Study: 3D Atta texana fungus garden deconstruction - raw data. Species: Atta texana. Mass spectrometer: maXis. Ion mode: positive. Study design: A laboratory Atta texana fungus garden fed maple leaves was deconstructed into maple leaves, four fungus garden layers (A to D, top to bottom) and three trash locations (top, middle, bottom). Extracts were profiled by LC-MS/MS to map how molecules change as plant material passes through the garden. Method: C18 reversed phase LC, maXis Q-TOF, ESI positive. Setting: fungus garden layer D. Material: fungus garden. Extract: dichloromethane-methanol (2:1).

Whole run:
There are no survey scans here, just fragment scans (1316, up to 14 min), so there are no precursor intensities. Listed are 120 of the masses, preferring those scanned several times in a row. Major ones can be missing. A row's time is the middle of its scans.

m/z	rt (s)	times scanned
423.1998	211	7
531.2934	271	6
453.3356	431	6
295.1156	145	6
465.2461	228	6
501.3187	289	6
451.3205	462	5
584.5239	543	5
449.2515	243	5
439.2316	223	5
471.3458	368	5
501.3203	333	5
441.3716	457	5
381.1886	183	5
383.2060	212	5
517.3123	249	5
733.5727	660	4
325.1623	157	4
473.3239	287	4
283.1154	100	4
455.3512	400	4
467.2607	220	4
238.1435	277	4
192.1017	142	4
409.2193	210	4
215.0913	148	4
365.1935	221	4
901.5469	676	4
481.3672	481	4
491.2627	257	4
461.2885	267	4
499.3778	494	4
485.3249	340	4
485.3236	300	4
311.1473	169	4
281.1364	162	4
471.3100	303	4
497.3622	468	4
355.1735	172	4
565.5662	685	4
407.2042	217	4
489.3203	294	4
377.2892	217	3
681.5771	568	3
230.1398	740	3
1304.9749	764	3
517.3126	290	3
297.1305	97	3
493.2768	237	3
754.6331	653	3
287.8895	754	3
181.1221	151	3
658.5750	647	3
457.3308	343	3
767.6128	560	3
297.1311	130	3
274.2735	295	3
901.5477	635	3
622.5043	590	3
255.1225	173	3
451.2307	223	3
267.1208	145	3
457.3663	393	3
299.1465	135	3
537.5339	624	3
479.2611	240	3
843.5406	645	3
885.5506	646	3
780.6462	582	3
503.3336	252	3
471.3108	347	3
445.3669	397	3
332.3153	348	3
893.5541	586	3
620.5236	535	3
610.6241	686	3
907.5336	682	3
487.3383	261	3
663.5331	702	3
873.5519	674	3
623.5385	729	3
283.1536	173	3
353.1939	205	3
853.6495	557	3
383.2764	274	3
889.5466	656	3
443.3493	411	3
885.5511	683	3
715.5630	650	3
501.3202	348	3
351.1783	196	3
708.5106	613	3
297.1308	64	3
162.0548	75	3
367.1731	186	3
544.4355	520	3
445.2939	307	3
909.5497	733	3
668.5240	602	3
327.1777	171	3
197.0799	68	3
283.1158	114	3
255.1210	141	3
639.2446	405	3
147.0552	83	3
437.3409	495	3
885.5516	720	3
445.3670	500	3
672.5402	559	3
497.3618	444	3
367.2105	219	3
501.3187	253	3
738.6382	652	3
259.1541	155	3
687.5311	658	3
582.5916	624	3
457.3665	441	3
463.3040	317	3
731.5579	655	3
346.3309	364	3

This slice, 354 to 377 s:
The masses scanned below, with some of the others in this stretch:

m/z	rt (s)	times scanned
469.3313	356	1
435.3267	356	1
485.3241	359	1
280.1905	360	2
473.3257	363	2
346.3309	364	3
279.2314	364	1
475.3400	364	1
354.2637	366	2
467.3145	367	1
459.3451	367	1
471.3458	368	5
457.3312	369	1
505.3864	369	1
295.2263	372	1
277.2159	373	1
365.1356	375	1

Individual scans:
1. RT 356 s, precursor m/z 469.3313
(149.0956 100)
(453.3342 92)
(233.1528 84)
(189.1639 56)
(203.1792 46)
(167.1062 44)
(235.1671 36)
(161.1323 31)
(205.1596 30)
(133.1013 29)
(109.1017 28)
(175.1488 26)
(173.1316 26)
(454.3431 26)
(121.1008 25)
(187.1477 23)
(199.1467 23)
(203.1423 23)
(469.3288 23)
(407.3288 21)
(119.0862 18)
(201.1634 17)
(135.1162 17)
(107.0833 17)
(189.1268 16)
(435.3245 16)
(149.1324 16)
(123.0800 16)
The ion is C30H45O4+.
Peak assignments:
- 109.1017 = C8H13+
- 119.0862 = C9H11+
- 123.0800 = C8H11O+
- 149.0956 = C10H13O+
- 149.1324 = C11H17+
- 161.1323 = C12H17+
- 167.1062 = C10H15O2+
- 173.1316 = C13H17+
- 175.1488 = C13H19+
- 187.1477 = C14H19+
- 189.1268 = C13H17O+
- 189.1639 = C14H21+
- 201.1634 = C15H21+
- 203.1423 = C14H19O+
- 203.1792 = C15H23+
- 233.1528 = C15H21O2+
- 407.3288 = C29H43O+ (loss of CH2O3)
- 469.3288 = C30H45O4+ (precursor)

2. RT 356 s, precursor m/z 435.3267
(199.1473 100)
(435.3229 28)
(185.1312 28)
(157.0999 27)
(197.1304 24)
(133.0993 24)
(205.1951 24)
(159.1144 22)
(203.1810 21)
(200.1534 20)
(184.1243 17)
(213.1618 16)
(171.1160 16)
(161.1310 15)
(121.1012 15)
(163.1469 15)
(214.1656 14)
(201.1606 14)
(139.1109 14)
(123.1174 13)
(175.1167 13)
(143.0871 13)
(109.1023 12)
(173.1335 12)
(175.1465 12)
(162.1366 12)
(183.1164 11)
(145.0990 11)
Ion formula probably C30H43O2+.

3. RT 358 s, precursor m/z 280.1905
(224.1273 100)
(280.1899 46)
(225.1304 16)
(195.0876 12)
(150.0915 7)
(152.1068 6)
C16H26NO3+; most likely C16H25NO3 as [M+H]+. No structure assigned.
Peak assignments:
- 150.0915 = C9H12NO+
- 152.1068 = C9H14NO+
- 224.1273 = C12H18NO3+ (loss of C4H8)
- 280.1899 = C16H26NO3+ (precursor)

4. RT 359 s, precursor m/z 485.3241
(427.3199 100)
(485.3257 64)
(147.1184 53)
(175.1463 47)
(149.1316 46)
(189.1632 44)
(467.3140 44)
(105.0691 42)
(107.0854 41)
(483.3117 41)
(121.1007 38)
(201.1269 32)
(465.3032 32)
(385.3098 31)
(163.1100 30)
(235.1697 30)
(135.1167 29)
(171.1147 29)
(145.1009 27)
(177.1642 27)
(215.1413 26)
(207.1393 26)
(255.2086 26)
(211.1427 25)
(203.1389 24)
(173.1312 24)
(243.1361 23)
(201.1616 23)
Ion formula probably C30H45O5+.

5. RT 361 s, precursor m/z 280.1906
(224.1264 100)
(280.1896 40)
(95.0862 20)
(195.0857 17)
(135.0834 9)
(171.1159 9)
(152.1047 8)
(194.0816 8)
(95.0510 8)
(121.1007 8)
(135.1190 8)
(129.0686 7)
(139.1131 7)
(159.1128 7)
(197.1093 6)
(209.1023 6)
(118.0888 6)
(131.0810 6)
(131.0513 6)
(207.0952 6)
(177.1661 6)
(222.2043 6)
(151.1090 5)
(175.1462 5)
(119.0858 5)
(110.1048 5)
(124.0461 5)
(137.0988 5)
The ion is C16H26NO3+.

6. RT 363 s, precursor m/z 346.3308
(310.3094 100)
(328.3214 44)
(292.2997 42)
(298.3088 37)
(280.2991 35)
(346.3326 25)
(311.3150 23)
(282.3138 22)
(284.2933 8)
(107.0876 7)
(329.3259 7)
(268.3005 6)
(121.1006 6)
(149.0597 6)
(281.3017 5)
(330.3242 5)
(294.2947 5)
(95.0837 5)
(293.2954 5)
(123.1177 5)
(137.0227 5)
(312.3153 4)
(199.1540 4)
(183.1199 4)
C20H44NO3+; most likely C20H43NO3 as [M+H]+. No structure assigned.
Peak assignments:
- 268.3005 = C18H38N+ (loss of C2H6O3)
- 280.2991 = C19H38N+
- 282.3138 = C19H40N+ (loss of CH2O2 + H2O)
- 284.2933 = C18H38NO+ (loss of C2H6O2)
- 292.2997 = C20H38N+ (loss of 3 H2O)
- 298.3088 = C19H40NO+ (loss of CH4O2)
- 310.3094 = C20H40NO+ (loss of 2 H2O)
- 328.3214 = C20H42NO2+ (loss of H2O)
- 346.3326 = C20H44NO3+ (precursor)

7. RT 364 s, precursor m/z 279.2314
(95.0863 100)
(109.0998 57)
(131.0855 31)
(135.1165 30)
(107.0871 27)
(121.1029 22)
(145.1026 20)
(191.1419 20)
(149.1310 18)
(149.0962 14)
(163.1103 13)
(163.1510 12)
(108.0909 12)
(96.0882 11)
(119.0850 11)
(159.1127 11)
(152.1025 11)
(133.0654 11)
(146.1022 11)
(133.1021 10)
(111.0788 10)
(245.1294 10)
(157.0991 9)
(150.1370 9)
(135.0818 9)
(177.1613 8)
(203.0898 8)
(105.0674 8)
The ion is C18H31O2+. This scan alone may not settle the call.

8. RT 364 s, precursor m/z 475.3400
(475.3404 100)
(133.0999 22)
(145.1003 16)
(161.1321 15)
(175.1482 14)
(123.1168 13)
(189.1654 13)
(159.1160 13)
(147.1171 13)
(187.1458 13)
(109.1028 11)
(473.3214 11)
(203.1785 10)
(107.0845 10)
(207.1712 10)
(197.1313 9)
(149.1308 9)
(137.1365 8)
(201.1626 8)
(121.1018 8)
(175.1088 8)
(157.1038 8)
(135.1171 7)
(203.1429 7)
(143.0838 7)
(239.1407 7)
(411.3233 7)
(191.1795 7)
The ion is C29H47O5+.
Peak assignments:
- 107.0845 = C8H11+
- 123.1168 = C9H15+
- 147.1171 = C11H15+
- 159.1160 = C12H15+
- 161.1321 = C12H17+
- 175.1482 = C13H19+
- 191.1795 = C14H23+
- 197.1313 = C15H17+
- 201.1626 = C15H21+
- 203.1429 = C14H19O+
- 203.1785 = C15H23+
- 411.3233 = C28H43O2+ (loss of CH2O2 + H2O)
- 475.3404 = C29H47O5+ (precursor)

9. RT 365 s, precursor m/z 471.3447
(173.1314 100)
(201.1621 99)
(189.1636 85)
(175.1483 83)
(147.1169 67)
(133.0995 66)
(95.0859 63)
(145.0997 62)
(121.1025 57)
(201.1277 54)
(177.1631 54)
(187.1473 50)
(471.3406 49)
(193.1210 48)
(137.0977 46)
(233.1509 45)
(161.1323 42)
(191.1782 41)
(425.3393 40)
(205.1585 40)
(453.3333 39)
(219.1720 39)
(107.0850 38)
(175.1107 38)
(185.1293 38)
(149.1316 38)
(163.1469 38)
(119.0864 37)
The ion is C30H47O4+. Class: Prenol lipids.
Peak assignments:
- 95.0859 = C7H11+
- 107.0850 = C8H11+
- 119.0864 = C9H11+
- 147.1169 = C11H15+
- 149.1316 = C11H17+
- 161.1323 = C12H17+
- 173.1314 = C13H17+
- 175.1107 = C12H15O+
- 175.1483 = C13H19+
- 177.1631 = C13H21+
- 187.1473 = C14H19+
- 189.1636 = C14H21+
- 201.1277 = C14H17O+
- 205.1585 = C14H21O+
- 425.3393 = C29H45O2+ (loss of CH2O2)

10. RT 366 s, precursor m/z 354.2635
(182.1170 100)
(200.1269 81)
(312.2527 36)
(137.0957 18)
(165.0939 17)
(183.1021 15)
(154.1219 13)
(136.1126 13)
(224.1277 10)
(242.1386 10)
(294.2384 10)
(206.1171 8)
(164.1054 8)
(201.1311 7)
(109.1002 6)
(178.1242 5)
The ion is C20H36NO4+.
Peak assignments:
- 109.1002 = C8H13+
- 136.1126 = C9H14N+
- 137.0957 = C9H13O+
- 154.1219 = C9H16NO+
- 182.1170 = C10H16NO2+
- 183.1021 = C10H15O3+
- 200.1269 = C10H18NO3+
- 224.1277 = C12H18NO3+
- 242.1386 = C12H20NO4+
- 312.2527 = C18H34NO3+ (loss of C2H2O)

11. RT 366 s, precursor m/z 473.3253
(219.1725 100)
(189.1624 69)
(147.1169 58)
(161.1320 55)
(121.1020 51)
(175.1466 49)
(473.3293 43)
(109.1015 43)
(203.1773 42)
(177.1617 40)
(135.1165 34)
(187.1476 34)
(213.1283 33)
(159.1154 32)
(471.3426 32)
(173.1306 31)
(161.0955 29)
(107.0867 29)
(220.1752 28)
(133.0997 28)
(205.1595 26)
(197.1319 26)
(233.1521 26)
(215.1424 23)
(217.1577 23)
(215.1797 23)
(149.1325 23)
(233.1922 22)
Ion formula probably C29H45O5+.

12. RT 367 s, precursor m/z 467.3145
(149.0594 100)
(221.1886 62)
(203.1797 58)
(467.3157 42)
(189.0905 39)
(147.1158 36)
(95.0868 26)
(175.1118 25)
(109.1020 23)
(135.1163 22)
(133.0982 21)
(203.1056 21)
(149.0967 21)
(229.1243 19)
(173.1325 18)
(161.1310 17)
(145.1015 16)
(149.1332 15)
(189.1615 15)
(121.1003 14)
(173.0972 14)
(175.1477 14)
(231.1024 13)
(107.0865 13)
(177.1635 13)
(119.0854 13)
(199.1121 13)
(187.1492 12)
Ion formula probably C30H43O4+. This scan alone may not settle the call.
Peak assignments:
- 109.1020 = C8H13+
- 119.0854 = C9H11+
- 147.1158 = C11H15+
- 149.0594 = C9H9O2+
- 149.0967 = C10H13O+
- 149.1332 = C11H17+
- 173.1325 = C13H17+
- 175.1118 = C12H15O+
- 175.1477 = C13H19+
- 177.1635 = C13H21+
- 189.0905 = C12H13O2+
- 199.1121 = C14H15O+
- 203.1056 = C13H15O2+
- 203.1797 = C15H23+
- 221.1886 = C15H25O+
- 231.1024 = C14H15O3+
- 467.3157 = C30H43O4+ (precursor)

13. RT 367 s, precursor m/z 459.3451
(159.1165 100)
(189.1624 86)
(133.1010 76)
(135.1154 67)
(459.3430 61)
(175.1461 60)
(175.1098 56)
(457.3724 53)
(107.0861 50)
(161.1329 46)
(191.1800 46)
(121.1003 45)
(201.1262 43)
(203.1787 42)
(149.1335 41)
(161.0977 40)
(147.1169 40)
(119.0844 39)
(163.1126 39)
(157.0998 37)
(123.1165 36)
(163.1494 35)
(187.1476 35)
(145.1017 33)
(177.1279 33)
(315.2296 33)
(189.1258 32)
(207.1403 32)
Low-mass fragments fit 161.1329 C12H17+, 159.1165 C12H15+, 147.1169 C11H15+, 123.1165 C9H15+, 107.0861 C8H11+.

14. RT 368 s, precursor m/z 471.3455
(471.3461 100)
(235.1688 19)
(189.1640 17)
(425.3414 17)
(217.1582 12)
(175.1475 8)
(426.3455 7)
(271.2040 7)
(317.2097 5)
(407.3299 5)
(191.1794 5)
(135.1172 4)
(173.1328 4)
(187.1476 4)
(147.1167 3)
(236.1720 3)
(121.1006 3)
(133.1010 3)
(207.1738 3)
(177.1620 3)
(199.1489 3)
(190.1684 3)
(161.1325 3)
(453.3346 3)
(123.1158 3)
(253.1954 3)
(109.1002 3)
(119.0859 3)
Likely enoxolone, CC1(C(=O)O)CCC2(C)CCC3(C)C(=CC(=O)C4C5(C)CCC(O)C(C)(C)C5CCC43C)C2C1 (C30H46O4, [M+H]+). Class: Prenol lipids.
Peak assignments:
- 109.1002 = C8H13+
- 119.0859 = C9H11+
- 123.1158 = C9H15+
- 147.1167 = C11H15+
- 161.1325 = C12H17+
- 173.1328 = C13H17+
- 175.1475 = C13H19+
- 187.1476 = C14H19+
- 189.1640 = C14H21+
- 191.1794 = C14H23+
- 199.1489 = C15H19+
- 207.1738 = C14H23O+
- 217.1582 = C15H21O+
- 235.1688 = C15H23O2+
- 253.1954 = C19H25+
- 271.2040 = C19H27O+
- 317.2097 = C20H29O3+
- 407.3299 = C29H43O+ (loss of CH2O2 + H2O)
- 425.3414 = C29H45O2+ (loss of CH2O2)
- 453.3346 = C30H45O3+ (loss of H2O)
- 471.3461 = C30H47O4+ (precursor)
Candidates for C30H46O4 [M+H]+, with the chance of each:
- enoxolone, CC1(C(=O)O)CCC2(C)CCC3(C)C(=CC(=O)C4C5(C)CCC(O)C(C)(C)C5CCC43C)C2C1 0.87
- other 0.13

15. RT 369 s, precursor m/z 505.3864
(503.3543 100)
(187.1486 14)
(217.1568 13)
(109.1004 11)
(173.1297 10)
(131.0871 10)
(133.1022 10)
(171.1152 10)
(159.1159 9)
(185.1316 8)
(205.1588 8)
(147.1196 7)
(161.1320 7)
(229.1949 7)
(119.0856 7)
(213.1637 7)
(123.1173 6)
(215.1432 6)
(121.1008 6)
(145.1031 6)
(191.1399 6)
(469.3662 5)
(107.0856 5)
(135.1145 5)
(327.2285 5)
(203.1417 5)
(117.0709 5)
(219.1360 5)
Ion formula probably C31H53O5+. Much of the strong signal is not assigned to this ion.

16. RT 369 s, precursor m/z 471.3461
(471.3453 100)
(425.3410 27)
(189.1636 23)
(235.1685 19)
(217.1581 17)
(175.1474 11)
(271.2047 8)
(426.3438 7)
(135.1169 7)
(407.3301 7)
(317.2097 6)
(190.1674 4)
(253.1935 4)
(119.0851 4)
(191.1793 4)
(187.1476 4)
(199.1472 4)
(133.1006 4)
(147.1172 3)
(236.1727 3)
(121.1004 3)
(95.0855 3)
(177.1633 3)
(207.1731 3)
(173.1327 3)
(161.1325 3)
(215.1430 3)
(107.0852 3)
Likely enoxolone, CC1(C(=O)O)CCC2(C)CCC3(C)C(=CC(=O)C4C5(C)CCC(O)C(C)(C)C5CCC43C)C2C1 (C30H46O4, [M+H]+). Class: Prenol lipids.
Peak assignments:
- 95.0855 = C7H11+
- 107.0852 = C8H11+
- 119.0851 = C9H11+
- 147.1172 = C11H15+
- 161.1325 = C12H17+
- 173.1327 = C13H17+
- 175.1474 = C13H19+
- 177.1633 = C13H21+
- 187.1476 = C14H19+
- 189.1636 = C14H21+
- 191.1793 = C14H23+
- 199.1472 = C15H19+
- 207.1731 = C14H23O+
- 215.1430 = C15H19O+
- 217.1581 = C15H21O+
- 235.1685 = C15H23O2+
- 253.1935 = C19H25+
- 271.2047 = C19H27O+
- 317.2097 = C20H29O3+
- 407.3301 = C29H43O+ (loss of CH2O2 + H2O)
- 425.3410 = C29H45O2+ (loss of CH2O2)
- 471.3453 = C30H47O4+ (precursor)
Candidates for C30H46O4 [M+H]+, with the chance of each:
- enoxolone, CC1(C(=O)O)CCC2(C)CCC3(C)C(=CC(=O)C4C5(C)CCC(O)C(C)(C)C5CCC43C)C2C1 0.86
- other 0.14

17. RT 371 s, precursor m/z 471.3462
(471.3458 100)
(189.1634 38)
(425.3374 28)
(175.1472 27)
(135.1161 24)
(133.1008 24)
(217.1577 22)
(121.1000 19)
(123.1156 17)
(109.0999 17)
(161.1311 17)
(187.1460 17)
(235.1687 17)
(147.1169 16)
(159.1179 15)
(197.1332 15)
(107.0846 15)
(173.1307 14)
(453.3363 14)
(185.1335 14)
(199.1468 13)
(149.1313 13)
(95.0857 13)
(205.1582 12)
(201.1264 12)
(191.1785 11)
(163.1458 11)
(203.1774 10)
Tentatively enoxolone, CC1(C(=O)O)CCC2(C)CCC3(C)C(=CC(=O)C4C5(C)CCC(O)C(C)(C)C5CCC43C)C2C1 (C30H46O4, [M+H]+).
Peak assignments:
- 95.0857 = C7H11+
- 107.0846 = C8H11+
- 147.1169 = C11H15+
- 175.1472 = C13H19+
- 189.1634 = C14H21+
- 191.1785 = C14H23+
- 197.1332 = C15H17+
- 201.1264 = C14H17O+
- 205.1582 = C14H21O+
- 217.1577 = C15H21O+
- 235.1687 = C15H23O2+
- 453.3363 = C30H45O3+ (loss of H2O)
- 471.3458 = C30H47O4+ (precursor)
Candidates for C30H46O4 [M+H]+, with the chance of each:
- enoxolone, CC1(C(=O)O)CCC2(C)CCC3(C)C(=CC(=O)C4C5(C)CCC(O)C(C)(C)C5CCC43C)C2C1 0.51
- CC1(C)CCC2(C(=O)O)CCC3(C)C(=CC(=O)C4C5(C)CCC(O)C(C)(C)C5CCC43C)C2C1 0.10
- Obtusilin, CC1CCC2(C(=O)O)CCC3(C)C(=CC(=O)C4C5(C)CCC(O)C(C)(C)C5CCC43C)C2C1C 0.08
- CC1(C(=O)O)CCC2(C)CCC3(C)C(=CC(=O)C4C5(C)C(O)CCC(C)(C)C5CCC43C)C2C1 0.04
- other 0.27

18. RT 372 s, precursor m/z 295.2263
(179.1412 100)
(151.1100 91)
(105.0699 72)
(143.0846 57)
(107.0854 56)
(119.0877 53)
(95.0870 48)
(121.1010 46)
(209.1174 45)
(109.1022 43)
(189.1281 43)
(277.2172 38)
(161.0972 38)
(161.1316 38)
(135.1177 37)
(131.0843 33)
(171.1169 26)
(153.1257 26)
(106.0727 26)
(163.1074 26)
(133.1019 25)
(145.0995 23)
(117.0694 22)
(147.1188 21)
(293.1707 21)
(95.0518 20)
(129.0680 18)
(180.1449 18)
The ion is C18H31O3+. This scan alone may not settle the call.

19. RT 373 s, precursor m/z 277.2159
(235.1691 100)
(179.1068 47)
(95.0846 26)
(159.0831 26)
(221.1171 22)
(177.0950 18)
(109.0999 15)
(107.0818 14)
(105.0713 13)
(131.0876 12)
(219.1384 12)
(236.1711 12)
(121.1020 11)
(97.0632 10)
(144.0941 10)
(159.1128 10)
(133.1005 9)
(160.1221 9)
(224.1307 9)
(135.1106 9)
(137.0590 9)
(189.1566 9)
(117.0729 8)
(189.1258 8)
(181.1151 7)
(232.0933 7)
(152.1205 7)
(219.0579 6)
The ion is C18H29O2+.
Peak assignments:
- 95.0846 = C7H11+
- 137.0590 = C8H9O2+
- 179.1068 = C11H15O2+ (loss of C7H14)
- 219.1384 = C14H19O2+ (loss of C4H10)
- 235.1691 = C15H23O2+ (loss of C3H6)
Candidates for C18H28O2 [M+H]+, with the chance of each:
- Bolandiol, CC12CCC3C4CCC(O)C=C4CCC3C1CCC2O 0.24
- 19-Nor-5-androstenediol, CC12CCC3C4CCC(O)CC4=CCC3C1CCC2O 0.18
- other 0.58

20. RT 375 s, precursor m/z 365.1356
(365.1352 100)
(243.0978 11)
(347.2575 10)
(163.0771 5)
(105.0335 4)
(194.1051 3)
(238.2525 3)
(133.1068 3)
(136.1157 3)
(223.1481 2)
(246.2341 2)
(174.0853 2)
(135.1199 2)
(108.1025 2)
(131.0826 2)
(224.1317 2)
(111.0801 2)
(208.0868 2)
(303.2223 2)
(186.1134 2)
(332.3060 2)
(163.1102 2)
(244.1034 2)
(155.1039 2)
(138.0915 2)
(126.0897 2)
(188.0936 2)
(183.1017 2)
Ion formula probably C20H22NaO5+.

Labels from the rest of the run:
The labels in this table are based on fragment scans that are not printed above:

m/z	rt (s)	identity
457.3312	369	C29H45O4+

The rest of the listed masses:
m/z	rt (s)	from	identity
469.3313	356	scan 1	C30H45O4+
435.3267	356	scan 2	tentatively C30H43O2+
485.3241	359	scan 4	tentatively C30H45O5+
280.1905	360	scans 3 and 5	probably C16H25NO3 [M+H]+
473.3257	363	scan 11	tentatively C29H45O5+
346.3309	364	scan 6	probably C20H43NO3 [M+H]+
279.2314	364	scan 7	probably C18H31O2+
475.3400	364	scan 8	C29H47O5+
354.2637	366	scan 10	C20H36NO4+
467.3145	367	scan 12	tentatively C30H43O4+
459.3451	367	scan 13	unknown
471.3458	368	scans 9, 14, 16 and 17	likely enoxolone, C30H46O4 [M+H]+
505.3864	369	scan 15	tentatively C31H53O5+ (the spectrum may be mixed)
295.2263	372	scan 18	probably C18H31O3+
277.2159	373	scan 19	C18H29O2+
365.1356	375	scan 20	tentatively C20H22NaO5+